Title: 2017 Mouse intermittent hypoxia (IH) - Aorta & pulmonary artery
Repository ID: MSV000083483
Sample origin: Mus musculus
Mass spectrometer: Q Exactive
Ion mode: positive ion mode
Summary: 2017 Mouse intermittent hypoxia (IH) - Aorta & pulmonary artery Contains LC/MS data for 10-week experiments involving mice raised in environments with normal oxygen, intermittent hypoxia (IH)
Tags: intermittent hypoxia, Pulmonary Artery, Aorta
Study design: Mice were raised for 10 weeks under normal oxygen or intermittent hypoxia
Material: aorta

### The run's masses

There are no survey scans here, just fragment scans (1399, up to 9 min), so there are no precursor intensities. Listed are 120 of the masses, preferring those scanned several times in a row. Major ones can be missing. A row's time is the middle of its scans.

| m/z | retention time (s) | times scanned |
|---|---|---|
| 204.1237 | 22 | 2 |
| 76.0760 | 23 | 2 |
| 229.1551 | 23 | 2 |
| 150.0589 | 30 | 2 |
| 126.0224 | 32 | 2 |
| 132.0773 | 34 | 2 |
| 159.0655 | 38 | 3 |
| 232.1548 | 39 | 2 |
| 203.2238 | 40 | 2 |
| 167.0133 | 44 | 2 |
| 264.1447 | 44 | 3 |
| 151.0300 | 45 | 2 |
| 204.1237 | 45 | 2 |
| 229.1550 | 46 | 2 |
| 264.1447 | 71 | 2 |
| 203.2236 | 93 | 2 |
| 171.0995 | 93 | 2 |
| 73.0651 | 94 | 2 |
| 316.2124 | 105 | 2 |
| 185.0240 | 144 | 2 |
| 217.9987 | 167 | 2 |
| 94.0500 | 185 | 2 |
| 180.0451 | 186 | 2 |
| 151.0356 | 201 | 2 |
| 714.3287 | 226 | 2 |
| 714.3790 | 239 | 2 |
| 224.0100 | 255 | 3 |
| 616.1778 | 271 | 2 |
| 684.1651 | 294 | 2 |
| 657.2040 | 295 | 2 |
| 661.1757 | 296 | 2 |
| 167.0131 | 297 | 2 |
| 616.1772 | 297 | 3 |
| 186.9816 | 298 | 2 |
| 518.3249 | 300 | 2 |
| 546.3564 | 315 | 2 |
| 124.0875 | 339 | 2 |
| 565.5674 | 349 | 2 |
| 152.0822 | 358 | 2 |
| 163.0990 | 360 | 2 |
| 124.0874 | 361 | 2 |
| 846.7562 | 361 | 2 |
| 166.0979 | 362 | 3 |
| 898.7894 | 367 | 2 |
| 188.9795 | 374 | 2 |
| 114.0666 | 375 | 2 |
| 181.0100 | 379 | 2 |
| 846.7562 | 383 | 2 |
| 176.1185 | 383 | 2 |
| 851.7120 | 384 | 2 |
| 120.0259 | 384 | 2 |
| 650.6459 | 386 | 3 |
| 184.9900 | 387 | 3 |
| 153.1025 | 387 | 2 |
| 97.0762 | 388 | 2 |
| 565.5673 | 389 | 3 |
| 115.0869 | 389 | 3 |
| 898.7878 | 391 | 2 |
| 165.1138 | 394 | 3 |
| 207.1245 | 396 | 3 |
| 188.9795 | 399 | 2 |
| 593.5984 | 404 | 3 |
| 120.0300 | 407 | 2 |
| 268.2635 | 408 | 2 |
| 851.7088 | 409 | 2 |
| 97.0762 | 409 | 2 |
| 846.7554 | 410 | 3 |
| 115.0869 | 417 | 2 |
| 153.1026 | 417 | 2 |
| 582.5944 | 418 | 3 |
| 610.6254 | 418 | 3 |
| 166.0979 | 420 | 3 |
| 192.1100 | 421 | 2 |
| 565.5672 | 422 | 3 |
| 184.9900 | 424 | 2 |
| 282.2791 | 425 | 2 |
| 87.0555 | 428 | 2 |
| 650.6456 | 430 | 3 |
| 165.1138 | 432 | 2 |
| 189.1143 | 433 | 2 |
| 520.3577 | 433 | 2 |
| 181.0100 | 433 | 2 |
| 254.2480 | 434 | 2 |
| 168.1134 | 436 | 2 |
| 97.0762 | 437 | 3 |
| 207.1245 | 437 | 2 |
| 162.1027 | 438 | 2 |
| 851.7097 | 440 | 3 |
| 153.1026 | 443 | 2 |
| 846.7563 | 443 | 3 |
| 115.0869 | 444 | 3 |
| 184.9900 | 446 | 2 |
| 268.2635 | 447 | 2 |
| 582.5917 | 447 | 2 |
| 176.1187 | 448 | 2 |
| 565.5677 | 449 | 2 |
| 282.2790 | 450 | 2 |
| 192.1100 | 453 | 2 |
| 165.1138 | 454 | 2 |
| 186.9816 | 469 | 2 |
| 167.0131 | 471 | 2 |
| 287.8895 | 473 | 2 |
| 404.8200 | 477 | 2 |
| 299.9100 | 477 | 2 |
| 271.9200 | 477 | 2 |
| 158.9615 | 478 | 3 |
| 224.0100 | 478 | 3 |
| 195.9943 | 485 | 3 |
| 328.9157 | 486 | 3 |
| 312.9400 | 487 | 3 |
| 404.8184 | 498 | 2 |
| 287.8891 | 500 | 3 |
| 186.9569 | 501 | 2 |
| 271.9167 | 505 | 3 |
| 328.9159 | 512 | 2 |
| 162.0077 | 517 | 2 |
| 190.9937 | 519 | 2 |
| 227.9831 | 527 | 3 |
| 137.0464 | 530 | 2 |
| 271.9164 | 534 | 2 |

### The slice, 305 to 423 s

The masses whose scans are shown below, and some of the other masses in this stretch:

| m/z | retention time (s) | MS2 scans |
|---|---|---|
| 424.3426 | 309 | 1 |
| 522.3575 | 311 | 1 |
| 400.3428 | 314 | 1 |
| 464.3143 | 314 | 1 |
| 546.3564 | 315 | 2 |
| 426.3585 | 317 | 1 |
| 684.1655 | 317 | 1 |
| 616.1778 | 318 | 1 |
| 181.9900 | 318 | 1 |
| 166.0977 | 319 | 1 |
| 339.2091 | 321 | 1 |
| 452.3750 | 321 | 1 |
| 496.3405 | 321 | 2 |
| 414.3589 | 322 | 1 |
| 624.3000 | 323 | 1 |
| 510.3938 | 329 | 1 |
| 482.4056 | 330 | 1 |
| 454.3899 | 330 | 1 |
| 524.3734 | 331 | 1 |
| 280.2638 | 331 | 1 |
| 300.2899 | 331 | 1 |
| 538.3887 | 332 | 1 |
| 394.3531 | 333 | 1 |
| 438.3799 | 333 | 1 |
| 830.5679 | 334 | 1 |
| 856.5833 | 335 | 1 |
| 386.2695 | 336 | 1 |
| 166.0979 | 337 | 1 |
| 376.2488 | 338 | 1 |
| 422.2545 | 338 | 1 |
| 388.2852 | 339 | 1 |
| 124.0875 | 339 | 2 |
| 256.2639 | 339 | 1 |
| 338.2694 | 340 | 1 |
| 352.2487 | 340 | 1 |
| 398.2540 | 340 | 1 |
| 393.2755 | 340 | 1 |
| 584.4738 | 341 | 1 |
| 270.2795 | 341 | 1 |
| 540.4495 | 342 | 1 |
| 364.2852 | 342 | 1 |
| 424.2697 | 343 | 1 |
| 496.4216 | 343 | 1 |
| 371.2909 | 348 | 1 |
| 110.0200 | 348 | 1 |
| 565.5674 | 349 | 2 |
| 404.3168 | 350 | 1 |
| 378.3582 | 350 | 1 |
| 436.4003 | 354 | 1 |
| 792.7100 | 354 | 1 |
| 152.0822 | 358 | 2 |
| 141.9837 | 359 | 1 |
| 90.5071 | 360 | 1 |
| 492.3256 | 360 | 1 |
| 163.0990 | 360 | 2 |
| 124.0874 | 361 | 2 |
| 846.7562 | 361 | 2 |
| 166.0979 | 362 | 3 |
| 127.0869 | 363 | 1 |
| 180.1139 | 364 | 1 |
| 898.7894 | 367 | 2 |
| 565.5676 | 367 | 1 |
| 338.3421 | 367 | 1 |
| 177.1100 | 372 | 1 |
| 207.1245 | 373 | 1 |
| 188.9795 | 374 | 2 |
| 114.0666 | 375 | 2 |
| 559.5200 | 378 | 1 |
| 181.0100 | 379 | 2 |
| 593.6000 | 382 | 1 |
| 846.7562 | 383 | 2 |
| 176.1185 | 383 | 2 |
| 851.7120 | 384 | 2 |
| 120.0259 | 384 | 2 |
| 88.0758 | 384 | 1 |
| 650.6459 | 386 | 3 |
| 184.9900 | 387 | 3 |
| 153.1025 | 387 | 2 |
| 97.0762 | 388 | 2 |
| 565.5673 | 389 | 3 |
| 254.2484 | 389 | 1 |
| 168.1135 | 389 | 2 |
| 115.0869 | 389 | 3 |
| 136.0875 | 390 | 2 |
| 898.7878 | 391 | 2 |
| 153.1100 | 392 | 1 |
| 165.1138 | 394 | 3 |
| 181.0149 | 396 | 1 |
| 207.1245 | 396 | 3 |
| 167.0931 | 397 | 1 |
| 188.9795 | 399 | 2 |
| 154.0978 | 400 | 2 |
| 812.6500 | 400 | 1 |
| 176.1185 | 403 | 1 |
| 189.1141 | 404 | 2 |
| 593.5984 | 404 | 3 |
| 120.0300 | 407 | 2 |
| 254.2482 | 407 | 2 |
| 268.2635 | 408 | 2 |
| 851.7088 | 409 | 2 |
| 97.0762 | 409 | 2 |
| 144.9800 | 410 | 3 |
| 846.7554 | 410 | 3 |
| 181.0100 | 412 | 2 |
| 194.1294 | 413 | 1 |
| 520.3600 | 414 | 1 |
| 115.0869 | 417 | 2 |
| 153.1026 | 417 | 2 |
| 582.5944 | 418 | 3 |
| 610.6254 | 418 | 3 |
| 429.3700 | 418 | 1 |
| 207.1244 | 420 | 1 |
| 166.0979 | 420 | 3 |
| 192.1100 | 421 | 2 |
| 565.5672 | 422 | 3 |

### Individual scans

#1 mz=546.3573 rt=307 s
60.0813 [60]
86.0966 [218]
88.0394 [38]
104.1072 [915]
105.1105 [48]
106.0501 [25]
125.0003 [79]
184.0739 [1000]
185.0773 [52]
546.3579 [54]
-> lysophosphatidylcholine; LPC 20:3; C28H52NO7P; [M+H]+.
Peak assignments:
60.0813: C3H10N+
86.0966: C5H12N+
104.1072: C5H14NO+
125.0003: C2H6O4P+
184.0739: C5H15NO4P+
546.3579: precursor

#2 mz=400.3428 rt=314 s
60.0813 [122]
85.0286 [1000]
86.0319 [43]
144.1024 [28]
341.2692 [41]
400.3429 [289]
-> Composition C23H46NO4+; not identified further. (p = 1.00). Class: Fatty Acyls.
Peak assignments:
60.0813: C3H10N+
85.0286: C4H5O2+
341.2692: C20H37O4+
400.3429: precursor

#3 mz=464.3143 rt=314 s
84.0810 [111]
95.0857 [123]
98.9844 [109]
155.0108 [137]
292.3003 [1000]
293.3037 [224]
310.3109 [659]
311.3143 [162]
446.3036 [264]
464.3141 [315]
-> Ion C23H47NO6P+, likely [M+H]+ of C23H46NO6P; structure open. (p = 0.97). Class: Glycerophospholipids.
Candidates for C23H46NO6P [M+H]+, with the chance of each:
CCCCCC=CCC=CCCCCCCCCNCCOP(=O)(O)OCC(O)CO (in silico) 0.13
none of these 0.87
Peak assignments:
84.0810: C5H10N+
95.0857: C7H11+
98.9844: H4O4P+
155.0108: C3H8O5P+
292.3003: C20H38N+
310.3109: C20H40NO+
446.3036: C23H45NO5P+
464.3141: precursor

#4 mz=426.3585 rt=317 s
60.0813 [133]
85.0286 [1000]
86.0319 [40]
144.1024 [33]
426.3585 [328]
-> Composition C25H48NO4+; not identified further. (p = 1.00). Class: Fatty Acyls.
Peak assignments:
60.0813: C3H10N+
85.0286: C4H5O2+
426.3585: precursor

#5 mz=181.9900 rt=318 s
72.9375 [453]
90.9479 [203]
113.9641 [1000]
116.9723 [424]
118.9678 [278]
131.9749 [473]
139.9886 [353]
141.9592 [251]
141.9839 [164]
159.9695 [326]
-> Likely inorganic or metal-containing ion. (p = 0.80)

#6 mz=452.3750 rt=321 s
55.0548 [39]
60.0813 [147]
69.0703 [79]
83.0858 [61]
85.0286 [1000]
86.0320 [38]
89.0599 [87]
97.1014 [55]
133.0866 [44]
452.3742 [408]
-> Composition C27H50NO4+; not identified further. (p = 1.00). Class: Fatty Acyls.
Peak assignments:
60.0813: C3H10N+
69.0703: C5H9+
83.0858: C6H11+
85.0286: C4H5O2+
97.1014: C7H13+
452.3742: precursor

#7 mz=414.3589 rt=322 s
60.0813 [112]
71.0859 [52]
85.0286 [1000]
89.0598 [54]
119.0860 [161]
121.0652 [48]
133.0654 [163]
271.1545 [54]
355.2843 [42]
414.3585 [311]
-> [M+H]+ of CAR 17:0, C24H47NO4 (rule-based lipid annotation). The spectrum gives chain length, not branching or attachment site.
Peak assignments:
60.0813: C3H10N+
71.0859: C5H11+
85.0286: C4H5O2+
119.0860: C9H11+
121.0652: C8H9O+
133.0654: C9H9O+
355.2843: C21H39O4+
414.3585: precursor

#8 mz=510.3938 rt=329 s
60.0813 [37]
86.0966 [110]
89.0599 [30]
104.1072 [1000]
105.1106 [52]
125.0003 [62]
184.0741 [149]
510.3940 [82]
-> LPC O-18:0, C26H56NO6P, [M+H]+ (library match). Belongs to ether lysophosphatidylcholine.
Peak assignments:
60.0813: C3H10N+
86.0966: C5H12N+
104.1072: C5H14NO+
125.0003: C2H6O4P+
184.0741: C5H15NO4P+
510.3940: precursor

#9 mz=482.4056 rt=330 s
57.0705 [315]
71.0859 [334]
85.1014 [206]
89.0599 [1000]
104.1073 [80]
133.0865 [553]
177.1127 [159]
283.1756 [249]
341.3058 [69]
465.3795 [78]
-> Ion C25H56NO7+, likely [M+NH4]+ of C25H52O7; structure open. (p = 1.00). Class: Organooxygen compounds.
Peak assignments:
57.0705: C4H9+
71.0859: C5H11+
85.1014: C6H13+
283.1756: C12H27O7+
465.3795: C25H53O7+

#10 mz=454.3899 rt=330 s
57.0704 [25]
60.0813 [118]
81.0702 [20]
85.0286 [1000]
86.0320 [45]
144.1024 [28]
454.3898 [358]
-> Level 3: CAR 20:1 | C27H51NO4 | [M+H]+.
Peak assignments:
60.0813: C3H10N+
85.0286: C4H5O2+
454.3898: precursor

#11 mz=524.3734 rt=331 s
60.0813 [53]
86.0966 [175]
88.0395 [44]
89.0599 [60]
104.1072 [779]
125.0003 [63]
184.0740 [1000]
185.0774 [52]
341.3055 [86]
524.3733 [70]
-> Fragments are those of a lysophosphatidylcholine. Mass fits LPC 18:0, C26H54NO7P, as [M+H]+. The spectrum gives chain length, not branching or attachment site.
Peak assignments:
60.0813: C3H10N+
86.0966: C5H12N+
88.0395: C3H6NO2+
104.1072: C5H14NO+
125.0003: C2H6O4P+
184.0740: C5H15NO4P+
341.3055: C21H41O3+
524.3733: precursor

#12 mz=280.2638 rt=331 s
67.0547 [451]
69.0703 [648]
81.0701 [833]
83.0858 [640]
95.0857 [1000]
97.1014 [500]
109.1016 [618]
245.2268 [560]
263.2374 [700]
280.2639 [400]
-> Composition C18H34NO+; not identified further. (p = 1.00). Class: Fatty Acyls. May be an in-source fragment.
Peak assignments:
67.0547: C5H7+
69.0703: C5H9+
81.0701: C6H9+
83.0858: C6H11+
95.0857: C7H11+
97.1014: C7H13+
109.1016: C8H13+
245.2268: C18H29+
263.2374: C18H31O+
280.2639: precursor

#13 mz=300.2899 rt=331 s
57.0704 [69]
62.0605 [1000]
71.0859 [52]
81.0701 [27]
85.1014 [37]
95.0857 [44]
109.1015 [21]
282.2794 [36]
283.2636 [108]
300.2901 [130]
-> C18H37NO2, seen as [M+H]+. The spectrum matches Palmitoylethanolamide, CCCCCCCCCCCCCCCC(=O)NCCO (MSI level 2). Lipid shorthand: NAE 16:0. Branching and double-bond position are not determined by this spectrum. Compound class: Carboximidic acids and derivatives.
Peak assignments:
57.0704: C4H9+
62.0605: C2H8NO+
71.0859: C5H11+
81.0701: C6H9+
85.1014: C6H13+
95.0857: C7H11+
109.1015: C8H13+
282.2794: C18H36NO+
283.2636: C18H35O2+
300.2901: precursor

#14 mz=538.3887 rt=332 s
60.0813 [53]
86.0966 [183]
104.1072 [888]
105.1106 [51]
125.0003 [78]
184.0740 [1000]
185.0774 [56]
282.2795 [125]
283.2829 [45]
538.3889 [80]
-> [M+H]+ of LPC 19:0, C27H56NO7P (rule-based lipid annotation).
Peak assignments:
60.0813: C3H10N+
86.0966: C5H12N+
104.1072: C5H14NO+
125.0003: C2H6O4P+
184.0740: C5H15NO4P+
282.2795: C18H36NO+
538.3889: precursor

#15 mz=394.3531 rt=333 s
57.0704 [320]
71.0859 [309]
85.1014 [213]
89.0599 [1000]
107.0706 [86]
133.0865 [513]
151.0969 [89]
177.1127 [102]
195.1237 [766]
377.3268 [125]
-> Ion C21H48NO5+, likely [M+NH4]+ of C21H44O5; structure open. (p = 0.99). Class: Organooxygen compounds.
Peak assignments:
57.0704: C4H9+
71.0859: C5H11+
85.1014: C6H13+
107.0706: C4H11O3+
151.0969: C6H15O4+
195.1237: C8H19O5+
377.3268: C21H45O5+

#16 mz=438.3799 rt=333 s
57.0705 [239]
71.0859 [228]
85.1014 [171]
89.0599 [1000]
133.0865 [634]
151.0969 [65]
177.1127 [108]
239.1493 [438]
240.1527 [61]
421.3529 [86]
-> Ion C23H52NO6+, likely [M+NH4]+ of C23H48O6; structure open. (p = 0.99). Class: Organooxygen compounds.
Peak assignments:
57.0705: C4H9+
71.0859: C5H11+
85.1014: C6H13+
151.0969: C6H15O4+
239.1493: C10H23O6+
421.3529: C23H49O6+

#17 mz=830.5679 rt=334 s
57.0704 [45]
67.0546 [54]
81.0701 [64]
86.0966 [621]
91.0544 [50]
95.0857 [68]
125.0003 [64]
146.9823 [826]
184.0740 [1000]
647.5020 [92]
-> Composition C46H82NNaO8P+; not identified further. (p = 0.92). Class: Glycerophospholipids.
Peak assignments:
57.0704: C4H9+
67.0546: C5H7+
81.0701: C6H9+
86.0966: C5H12N+
91.0544: C7H7+
95.0857: C7H11+
146.9823: C2H5NaO4P+

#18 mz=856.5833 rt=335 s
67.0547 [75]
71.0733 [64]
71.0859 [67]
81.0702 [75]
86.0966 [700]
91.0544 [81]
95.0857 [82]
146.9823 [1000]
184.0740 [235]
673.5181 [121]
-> Lipid PC 40:6 (C48H84NO8P, [M+Na]+); chains and positions are not fixed. (p = 0.92).
Peak assignments:
67.0547: C5H7+
71.0859: C5H11+
81.0702: C6H9+
86.0966: C5H12N+
91.0544: C7H7+
95.0857: C7H11+
146.9823: C2H5NaO4P+

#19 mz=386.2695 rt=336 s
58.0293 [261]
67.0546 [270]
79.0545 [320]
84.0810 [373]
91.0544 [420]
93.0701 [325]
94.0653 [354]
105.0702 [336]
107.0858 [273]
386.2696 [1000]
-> Composition C24H36NO3+; not identified further. (p = 0.98).
Peak assignments:
58.0293: C2H4NO+
67.0546: C5H7+
79.0545: C6H7+
84.0810: C5H10N+
91.0544: C7H7+
93.0701: C7H9+
94.0653: C6H8N+
105.0702: C8H9+
107.0858: C8H11+
386.2696: precursor

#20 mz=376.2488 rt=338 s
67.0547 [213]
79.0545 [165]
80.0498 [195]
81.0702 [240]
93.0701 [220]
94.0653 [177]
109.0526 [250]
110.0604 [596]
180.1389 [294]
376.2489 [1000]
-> Composition C22H34NO4+; not identified further. (p = 0.99).
Peak assignments:
67.0547: C5H7+
79.0545: C6H7+
80.0498: C5H6N+
81.0702: C6H9+
93.0701: C7H9+
94.0653: C6H8N+
109.0526: C6H7NO+•
110.0604: C6H8NO+
180.1389: C11H18NO+
376.2489: precursor

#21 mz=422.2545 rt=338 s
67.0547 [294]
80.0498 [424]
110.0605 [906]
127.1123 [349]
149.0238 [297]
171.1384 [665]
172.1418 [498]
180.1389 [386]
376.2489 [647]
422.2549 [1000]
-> Composition C23H36NO6+; not identified further. (p = 0.93).
Peak assignments:
67.0547: C5H7+
80.0498: C5H6N+
110.0605: C6H8NO+
127.1123: C8H15O+
149.0238: C8H5O3+
171.1384: C10H19O2+
180.1389: C11H18NO+
376.2489: C22H34NO4+
422.2549: precursor

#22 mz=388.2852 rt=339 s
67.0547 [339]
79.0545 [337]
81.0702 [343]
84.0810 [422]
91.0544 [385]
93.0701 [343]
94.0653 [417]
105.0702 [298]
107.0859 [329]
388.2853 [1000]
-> Composition C24H38NO3+; not identified further. (p = 0.99).
Peak assignments:
67.0547: C5H7+
79.0545: C6H7+
81.0702: C6H9+
84.0810: C5H10N+
91.0544: C7H7+
93.0701: C7H9+
94.0653: C6H8N+
105.0702: C8H9+
107.0859: C8H11+
388.2853: precursor

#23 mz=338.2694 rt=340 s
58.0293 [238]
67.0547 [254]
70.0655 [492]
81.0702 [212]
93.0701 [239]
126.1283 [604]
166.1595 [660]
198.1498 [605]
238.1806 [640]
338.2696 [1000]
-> Composition C20H36NO3+; not identified further. (p = 0.97).
Peak assignments:
58.0293: C2H4NO+
67.0547: C5H7+
70.0655: C4H8N+
81.0702: C6H9+
93.0701: C7H9+
126.1283: C8H16N+
166.1595: C11H20N+
198.1498: C11H20NO2+
238.1806: C14H24NO2+
338.2696: precursor

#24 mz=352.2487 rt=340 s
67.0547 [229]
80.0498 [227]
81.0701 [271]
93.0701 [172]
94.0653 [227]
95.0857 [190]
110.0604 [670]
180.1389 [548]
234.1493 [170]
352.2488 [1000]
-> Composition C20H34NO4+; not identified further. (p = 0.99).
Peak assignments:
67.0547: C5H7+
80.0498: C5H6N+
81.0701: C6H9+
93.0701: C7H9+
94.0653: C6H8N+
95.0857: C7H11+
110.0604: C6H8NO+
180.1389: C11H18NO+
234.1493: C14H20NO2+
352.2488: precursor

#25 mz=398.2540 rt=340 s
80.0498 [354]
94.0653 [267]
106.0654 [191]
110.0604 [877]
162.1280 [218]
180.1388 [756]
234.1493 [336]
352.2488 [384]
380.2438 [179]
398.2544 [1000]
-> Composition C21H36NO6+; not identified further. (p = 0.97).
Peak assignments:
80.0498: C5H6N+
94.0653: C6H8N+
106.0654: C7H8N+
110.0604: C6H8NO+
162.1280: C11H16N+
180.1388: C11H18NO+
234.1493: C14H20NO2+
352.2488: C20H34NO4+
380.2438: C21H34NO5+
398.2544: precursor

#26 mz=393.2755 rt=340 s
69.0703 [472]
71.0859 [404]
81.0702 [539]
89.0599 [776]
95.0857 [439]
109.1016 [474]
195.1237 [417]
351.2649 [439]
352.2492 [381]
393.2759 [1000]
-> Composition C22H37N2O4+; not identified further. Another ion of the same compound would help confirm this. (p = 0.92).
Peak assignments:
69.0703: C5H9+
71.0859: C5H11+
81.0702: C6H9+
95.0857: C7H11+
109.1016: C8H13+
351.2649: C20H35N2O3+
352.2492: C20H34NO4+
393.2759: precursor

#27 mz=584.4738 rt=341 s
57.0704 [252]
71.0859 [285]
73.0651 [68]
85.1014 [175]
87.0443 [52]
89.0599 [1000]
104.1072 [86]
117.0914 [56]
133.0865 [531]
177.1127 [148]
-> Composition C30H66NO9+; not identified further. (p = 0.99). Class: Organooxygen compounds.
Peak assignments:
57.0704: C4H9+
71.0859: C5H11+
73.0651: C4H9O+
85.1014: C6H13+
87.0443: C4H7O2+
89.0599: C4H9O2+
117.0914: C6H13O2+
133.0865: C6H13O3+
177.1127: C8H17O4+

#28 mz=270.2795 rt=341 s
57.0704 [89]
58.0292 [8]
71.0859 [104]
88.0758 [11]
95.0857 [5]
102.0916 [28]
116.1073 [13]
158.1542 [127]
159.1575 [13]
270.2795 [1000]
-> Ion C17H36NO+, likely [M+H]+ of C17H35NO; structure open. (p = 0.96).
Candidates for C17H35NO [M+H]+, with the chance of each:
N,N-bis(2-ethylhexyl)formamide, CCCCC(CC)CN(C=O)CC(CC)CCCC 0.28
N,N-dioctylformamide, CCCCCCCCN(C=O)CCCCCCCC 0.06
N-octylnonanamide, CCCCCCCCNC(=O)CCCCCCCC 0.04
none of these 0.62
Peak assignments:
57.0704: C4H9+
58.0292: C2H4NO+
71.0859: C5H11+
88.0758: C4H10NO+
102.0916: C5H12NO+
116.1073: C6H14NO+
158.1542: C9H20NO+
270.2795: precursor

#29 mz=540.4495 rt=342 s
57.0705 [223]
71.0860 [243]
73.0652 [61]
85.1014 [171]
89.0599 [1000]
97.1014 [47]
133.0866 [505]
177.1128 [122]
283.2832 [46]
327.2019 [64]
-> Ion C28H62NO8+, likely [M+NH4]+ of C28H58O8; structure open. (p = 0.98). Class: Organooxygen compounds.
Candidates for C28H58O8 [M+NH4]+, with the chance of each:
CCCCCCCCCCCCCCOCCOCCOCCOCCOCCOCCOCCO 0.48
none of these 0.52
Peak assignments:
57.0705: C4H9+
71.0860: C5H11+
73.0652: C4H9O+
85.1014: C6H13+
97.1014: C7H13+
327.2019: C14H31O8+

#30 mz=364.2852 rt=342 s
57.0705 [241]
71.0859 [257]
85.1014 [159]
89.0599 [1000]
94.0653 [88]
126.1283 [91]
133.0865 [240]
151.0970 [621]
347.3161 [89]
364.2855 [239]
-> Composition C22H38NO3+; not identified further. (p = 0.99).
Peak assignments:
57.0705: C4H9+
71.0859: C5H11+
85.1014: C6H13+
94.0653: C6H8N+
126.1283: C8H16N+
364.2855: precursor

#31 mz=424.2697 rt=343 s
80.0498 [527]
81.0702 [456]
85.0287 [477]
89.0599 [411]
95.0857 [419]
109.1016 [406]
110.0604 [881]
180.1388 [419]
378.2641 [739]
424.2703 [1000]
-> Ion formula probably C23H38NO6+. (p = 0.71).
Peak assignments:
80.0498: C5H6N+
81.0702: C6H9+
85.0287: C4H5O2+
95.0857: C7H11+
109.1016: C8H13+
110.0604: C6H8NO+
180.1388: C11H18NO+
378.2641: C22H36NO4+
424.2703: precursor

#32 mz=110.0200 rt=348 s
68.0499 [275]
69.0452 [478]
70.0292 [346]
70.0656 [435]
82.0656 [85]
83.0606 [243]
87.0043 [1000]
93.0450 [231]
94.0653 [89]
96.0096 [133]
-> Small ions: 70.0292 C3H4NO+. No confident formula. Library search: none.

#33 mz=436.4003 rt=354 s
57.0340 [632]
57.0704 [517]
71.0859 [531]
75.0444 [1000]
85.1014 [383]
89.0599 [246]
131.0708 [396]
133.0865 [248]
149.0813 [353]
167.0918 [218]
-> [M+NH4]+ of C24H50O5; a weak lead is 3-(2-hydroxy-3-octadecoxypropoxy)propane-1,2-diol, CCCCCCCCCCCCCCCCCCOCC(O)COCC(O)CO or something close to it. (p = 0.52). Class: Glycerolipids.
Candidates for C24H50O5 [M+NH4]+, with the chance of each:
3-(2-hydroxy-3-octadecoxypropoxy)propane-1,2-diol, CCCCCCCCCCCCCCCCCCOCC(O)COCC(O)CO 0.26
CC(C)CCCCCCCCCCCCCCCOCC(O)COCC(O)CO 0.17
CCCCCCC(C)CCCCCCCCCCOCC(O)COCC(O)CO 0.12
none of these 0.45
Peak assignments:
57.0340: C3H5O+
57.0704: C4H9+
71.0859: C5H11+
75.0444: C3H7O2+
85.1014: C6H13+
131.0708: C6H11O3+
149.0813: C6H13O4+
167.0918: C6H15O5+

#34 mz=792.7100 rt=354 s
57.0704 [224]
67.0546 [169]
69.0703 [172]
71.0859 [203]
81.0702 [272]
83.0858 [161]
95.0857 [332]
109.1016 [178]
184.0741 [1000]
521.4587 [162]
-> Small ions: 109.1016 C8H13+, 95.0857 C7H11+, 83.0858 C6H11+, 81.0702 C6H9+, 71.0859 C5H11+, 69.0703 C5H9+, 67.0546 C5H7+, 57.0704 C4H9+. No confident formula. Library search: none.

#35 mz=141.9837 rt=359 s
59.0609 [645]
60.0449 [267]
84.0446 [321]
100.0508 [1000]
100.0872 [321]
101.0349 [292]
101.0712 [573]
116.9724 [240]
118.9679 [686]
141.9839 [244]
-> No confident formula. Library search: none.

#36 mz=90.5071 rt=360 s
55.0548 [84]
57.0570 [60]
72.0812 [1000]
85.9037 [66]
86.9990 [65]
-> No confident formula. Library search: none.

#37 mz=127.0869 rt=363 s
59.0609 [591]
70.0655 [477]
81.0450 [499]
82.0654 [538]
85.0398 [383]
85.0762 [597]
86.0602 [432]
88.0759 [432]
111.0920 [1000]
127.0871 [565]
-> Composition C6H11N2O+; not identified further. (p = 1.00).
Peak assignments:
59.0609: C2H7N2+
70.0655: C4H8N+
81.0450: C4H5N2+
82.0654: C5H8N+
85.0398: C3H5N2O+
85.0762: C4H9N2+
86.0602: C4H8NO+
88.0759: C4H10NO+
127.0871: precursor

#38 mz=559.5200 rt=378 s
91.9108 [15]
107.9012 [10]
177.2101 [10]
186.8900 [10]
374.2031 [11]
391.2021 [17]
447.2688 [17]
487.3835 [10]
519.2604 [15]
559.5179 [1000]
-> Composition C34H68N2NaO2+; not identified further. Another ion of the same compound would help confirm this.

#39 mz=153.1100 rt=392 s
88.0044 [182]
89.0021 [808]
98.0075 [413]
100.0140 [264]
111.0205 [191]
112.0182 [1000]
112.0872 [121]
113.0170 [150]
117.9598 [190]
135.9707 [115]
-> No confident formula. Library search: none.

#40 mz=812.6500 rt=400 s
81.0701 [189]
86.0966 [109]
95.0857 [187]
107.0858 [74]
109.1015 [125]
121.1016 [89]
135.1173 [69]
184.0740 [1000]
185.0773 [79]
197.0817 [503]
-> Small ions: 135.1173 C10H15+, 121.1016 C9H13+, 109.1015 C8H13+, 107.0858 C8H11+, 95.0857 C7H11+, 86.0966 C5H12N+, 81.0701 C6H9+. No confident formula. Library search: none.

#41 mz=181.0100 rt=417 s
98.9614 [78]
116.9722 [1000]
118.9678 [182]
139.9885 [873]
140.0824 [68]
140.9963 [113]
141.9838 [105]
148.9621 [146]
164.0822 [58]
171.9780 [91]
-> No confident formula. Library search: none.

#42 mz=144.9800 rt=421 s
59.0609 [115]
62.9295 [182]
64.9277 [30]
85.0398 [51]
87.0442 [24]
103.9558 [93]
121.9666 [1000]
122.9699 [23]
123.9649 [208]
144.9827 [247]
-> No confident formula. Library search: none.

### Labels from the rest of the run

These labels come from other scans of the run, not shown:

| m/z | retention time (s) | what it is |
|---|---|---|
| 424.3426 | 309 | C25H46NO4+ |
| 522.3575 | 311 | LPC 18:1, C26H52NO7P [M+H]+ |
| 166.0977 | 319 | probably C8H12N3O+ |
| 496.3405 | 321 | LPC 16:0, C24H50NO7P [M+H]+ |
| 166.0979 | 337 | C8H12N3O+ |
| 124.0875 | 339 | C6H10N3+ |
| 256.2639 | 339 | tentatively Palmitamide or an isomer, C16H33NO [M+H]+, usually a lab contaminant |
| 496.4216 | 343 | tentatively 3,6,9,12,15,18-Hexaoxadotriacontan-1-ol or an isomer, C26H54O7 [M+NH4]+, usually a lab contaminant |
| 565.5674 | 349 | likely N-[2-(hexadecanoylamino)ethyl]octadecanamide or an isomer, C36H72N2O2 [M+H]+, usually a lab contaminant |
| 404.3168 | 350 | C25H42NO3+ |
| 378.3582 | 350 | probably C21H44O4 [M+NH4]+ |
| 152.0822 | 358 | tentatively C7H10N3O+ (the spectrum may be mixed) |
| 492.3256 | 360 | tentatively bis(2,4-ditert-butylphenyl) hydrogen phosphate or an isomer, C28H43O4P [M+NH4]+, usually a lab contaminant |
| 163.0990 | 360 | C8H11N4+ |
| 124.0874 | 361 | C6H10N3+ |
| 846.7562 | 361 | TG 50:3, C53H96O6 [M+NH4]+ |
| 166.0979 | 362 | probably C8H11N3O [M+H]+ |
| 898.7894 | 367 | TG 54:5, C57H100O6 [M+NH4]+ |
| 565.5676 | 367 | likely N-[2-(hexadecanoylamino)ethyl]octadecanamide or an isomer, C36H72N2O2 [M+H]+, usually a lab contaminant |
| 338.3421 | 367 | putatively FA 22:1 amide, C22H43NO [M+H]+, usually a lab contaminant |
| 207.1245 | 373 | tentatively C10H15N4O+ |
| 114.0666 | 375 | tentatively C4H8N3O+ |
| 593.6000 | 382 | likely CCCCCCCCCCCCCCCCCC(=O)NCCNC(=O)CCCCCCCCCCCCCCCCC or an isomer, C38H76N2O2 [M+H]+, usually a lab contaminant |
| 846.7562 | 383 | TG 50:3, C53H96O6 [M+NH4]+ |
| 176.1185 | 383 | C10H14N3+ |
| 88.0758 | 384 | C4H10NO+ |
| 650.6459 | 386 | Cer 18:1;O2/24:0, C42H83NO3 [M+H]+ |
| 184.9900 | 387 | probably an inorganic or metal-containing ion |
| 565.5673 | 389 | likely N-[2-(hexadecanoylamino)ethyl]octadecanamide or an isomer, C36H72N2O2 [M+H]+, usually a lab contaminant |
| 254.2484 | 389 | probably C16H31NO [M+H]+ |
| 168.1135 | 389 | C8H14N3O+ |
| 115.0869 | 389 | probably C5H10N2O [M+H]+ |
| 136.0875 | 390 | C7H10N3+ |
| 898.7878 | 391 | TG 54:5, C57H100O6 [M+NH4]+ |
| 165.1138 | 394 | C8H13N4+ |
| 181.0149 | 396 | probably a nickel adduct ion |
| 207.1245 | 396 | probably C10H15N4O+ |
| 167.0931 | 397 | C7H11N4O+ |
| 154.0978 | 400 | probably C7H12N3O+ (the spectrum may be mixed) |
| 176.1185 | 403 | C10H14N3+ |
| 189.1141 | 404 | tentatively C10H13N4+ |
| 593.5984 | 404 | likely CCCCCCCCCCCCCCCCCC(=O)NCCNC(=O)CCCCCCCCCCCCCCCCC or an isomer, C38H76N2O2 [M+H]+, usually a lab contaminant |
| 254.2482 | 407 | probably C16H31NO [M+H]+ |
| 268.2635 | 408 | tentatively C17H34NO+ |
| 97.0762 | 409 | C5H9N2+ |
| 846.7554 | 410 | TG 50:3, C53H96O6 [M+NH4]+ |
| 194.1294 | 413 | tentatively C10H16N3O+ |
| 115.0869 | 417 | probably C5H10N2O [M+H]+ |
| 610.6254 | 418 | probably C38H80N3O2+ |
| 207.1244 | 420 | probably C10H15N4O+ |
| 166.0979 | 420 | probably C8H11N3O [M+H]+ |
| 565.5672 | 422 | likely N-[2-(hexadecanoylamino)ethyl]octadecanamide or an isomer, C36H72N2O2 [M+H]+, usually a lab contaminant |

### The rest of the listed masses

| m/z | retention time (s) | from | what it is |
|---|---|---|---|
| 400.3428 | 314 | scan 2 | C23H46NO4+ |
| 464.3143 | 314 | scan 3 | probably C23H46NO6P [M+H]+ |
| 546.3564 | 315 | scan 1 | LPC 20:3, C28H52NO7P [M+H]+ |
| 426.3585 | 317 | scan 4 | C25H48NO4+ |
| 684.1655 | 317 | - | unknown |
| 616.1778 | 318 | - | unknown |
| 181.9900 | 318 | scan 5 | probably an inorganic or metal-containing ion |
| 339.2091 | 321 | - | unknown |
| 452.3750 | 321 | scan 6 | C27H50NO4+ |
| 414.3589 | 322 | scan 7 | CAR 17:0, C24H47NO4 [M+H]+ |
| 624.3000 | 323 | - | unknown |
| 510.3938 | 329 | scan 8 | putatively LPC O-18:0, C26H56NO6P [M+H]+ |
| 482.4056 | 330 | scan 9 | probably C25H52O7 [M+NH4]+ |
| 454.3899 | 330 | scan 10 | CAR 20:1, C27H51NO4 [M+H]+ |
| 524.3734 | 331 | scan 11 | LPC 18:0, C26H54NO7P [M+H]+ |
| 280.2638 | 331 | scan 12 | C18H34NO+ |
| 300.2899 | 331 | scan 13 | putatively Palmitoylethanolamide or an isomer, C18H37NO2 [M+H]+ |
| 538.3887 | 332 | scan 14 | LPC 19:0, C27H56NO7P [M+H]+ |
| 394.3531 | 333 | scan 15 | probably C21H44O5 [M+NH4]+ |
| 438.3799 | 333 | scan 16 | probably C23H48O6 [M+NH4]+ |
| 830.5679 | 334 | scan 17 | C46H82NNaO8P+ |
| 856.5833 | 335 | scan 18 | PC 40:6, C48H84NO8P [M+Na]+ |
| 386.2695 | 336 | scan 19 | C24H36NO3+ |
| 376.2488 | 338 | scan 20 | C22H34NO4+ |
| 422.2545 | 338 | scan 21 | C23H36NO6+ |
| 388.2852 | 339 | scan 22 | C24H38NO3+ |
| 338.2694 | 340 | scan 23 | C20H36NO3+ |
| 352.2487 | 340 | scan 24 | C20H34NO4+ |
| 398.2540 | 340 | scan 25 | C21H36NO6+ |
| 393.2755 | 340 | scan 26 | probably C22H37N2O4+ |
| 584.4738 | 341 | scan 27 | C30H66NO9+, in a PEG-type series, so probably a contaminant |
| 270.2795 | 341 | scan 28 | probably C17H35NO [M+H]+ |
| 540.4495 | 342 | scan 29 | probably C28H58O8 [M+NH4]+, in a PEG-type series, so probably a contaminant |
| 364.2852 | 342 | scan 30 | C22H38NO3+ |
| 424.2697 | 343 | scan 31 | tentatively C23H38NO6+ |
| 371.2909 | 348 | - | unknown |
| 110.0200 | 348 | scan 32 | unknown |
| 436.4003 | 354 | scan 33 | tentatively 3-(2-hydroxy-3-octadecoxypropoxy)propane-1,2-diol or an isomer, C24H50O5 [M+NH4]+, usually a lab contaminant |
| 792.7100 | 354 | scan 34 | unknown |
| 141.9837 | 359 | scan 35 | unknown |
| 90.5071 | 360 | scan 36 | unknown |
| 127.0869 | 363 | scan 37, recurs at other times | C6H11N2O+ (perhaps background, or a peak's tail) |
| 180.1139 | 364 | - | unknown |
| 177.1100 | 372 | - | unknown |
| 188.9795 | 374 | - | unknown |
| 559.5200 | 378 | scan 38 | probably C34H68N2NaO2+ |
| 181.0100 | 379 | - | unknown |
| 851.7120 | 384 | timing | probably [M+Na]+ of the molecule that gives 846.7562 (TG 50:3) |
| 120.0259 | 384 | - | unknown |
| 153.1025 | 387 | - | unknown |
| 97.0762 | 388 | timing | probably [M+H-H2O]+ of the molecule that gives 115.0869 (C5H10N2O) |
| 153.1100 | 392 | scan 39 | unknown |
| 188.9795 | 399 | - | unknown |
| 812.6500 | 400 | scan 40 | unknown |
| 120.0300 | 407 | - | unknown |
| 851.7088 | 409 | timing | probably [M+Na]+ of the molecule that gives 846.7554 (TG 50:3) |
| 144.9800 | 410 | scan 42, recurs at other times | unknown (perhaps background, or a peak's tail) |
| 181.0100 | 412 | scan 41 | unknown |
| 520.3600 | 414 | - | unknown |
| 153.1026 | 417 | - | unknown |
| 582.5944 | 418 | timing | probably [M+NH4]+ of the molecule that gives 565.5672 (likely N-[2-(hexadecanoylamino)ethyl]octadecanamide or an isomer), usually a lab contaminant |
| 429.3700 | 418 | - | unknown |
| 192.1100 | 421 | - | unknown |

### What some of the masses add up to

- At 383 s, 2 masses probably come from one molecule, TG 50:3 (C53H96O6): 846.7562 [M+NH4]+ and 851.7120 [M+Na]+.
- At 389 s, 2 masses probably come from one molecule, C5H10N2O: 115.0869 [M+H]+ and 97.0762 [M+H-H2O]+.
- At 410 s, 2 masses probably come from one molecule, TG 50:3 (C53H96O6): 846.7554 [M+NH4]+ and 851.7088 [M+Na]+.
- At 422 s, 2 masses probably come from one molecule, likely N-[2-(hexadecanoylamino)ethyl]octadecanamide or an isomer (C36H72N2O2), usually a lab contaminant: 565.5672 [M+H]+ and 582.5944 [M+NH4]+.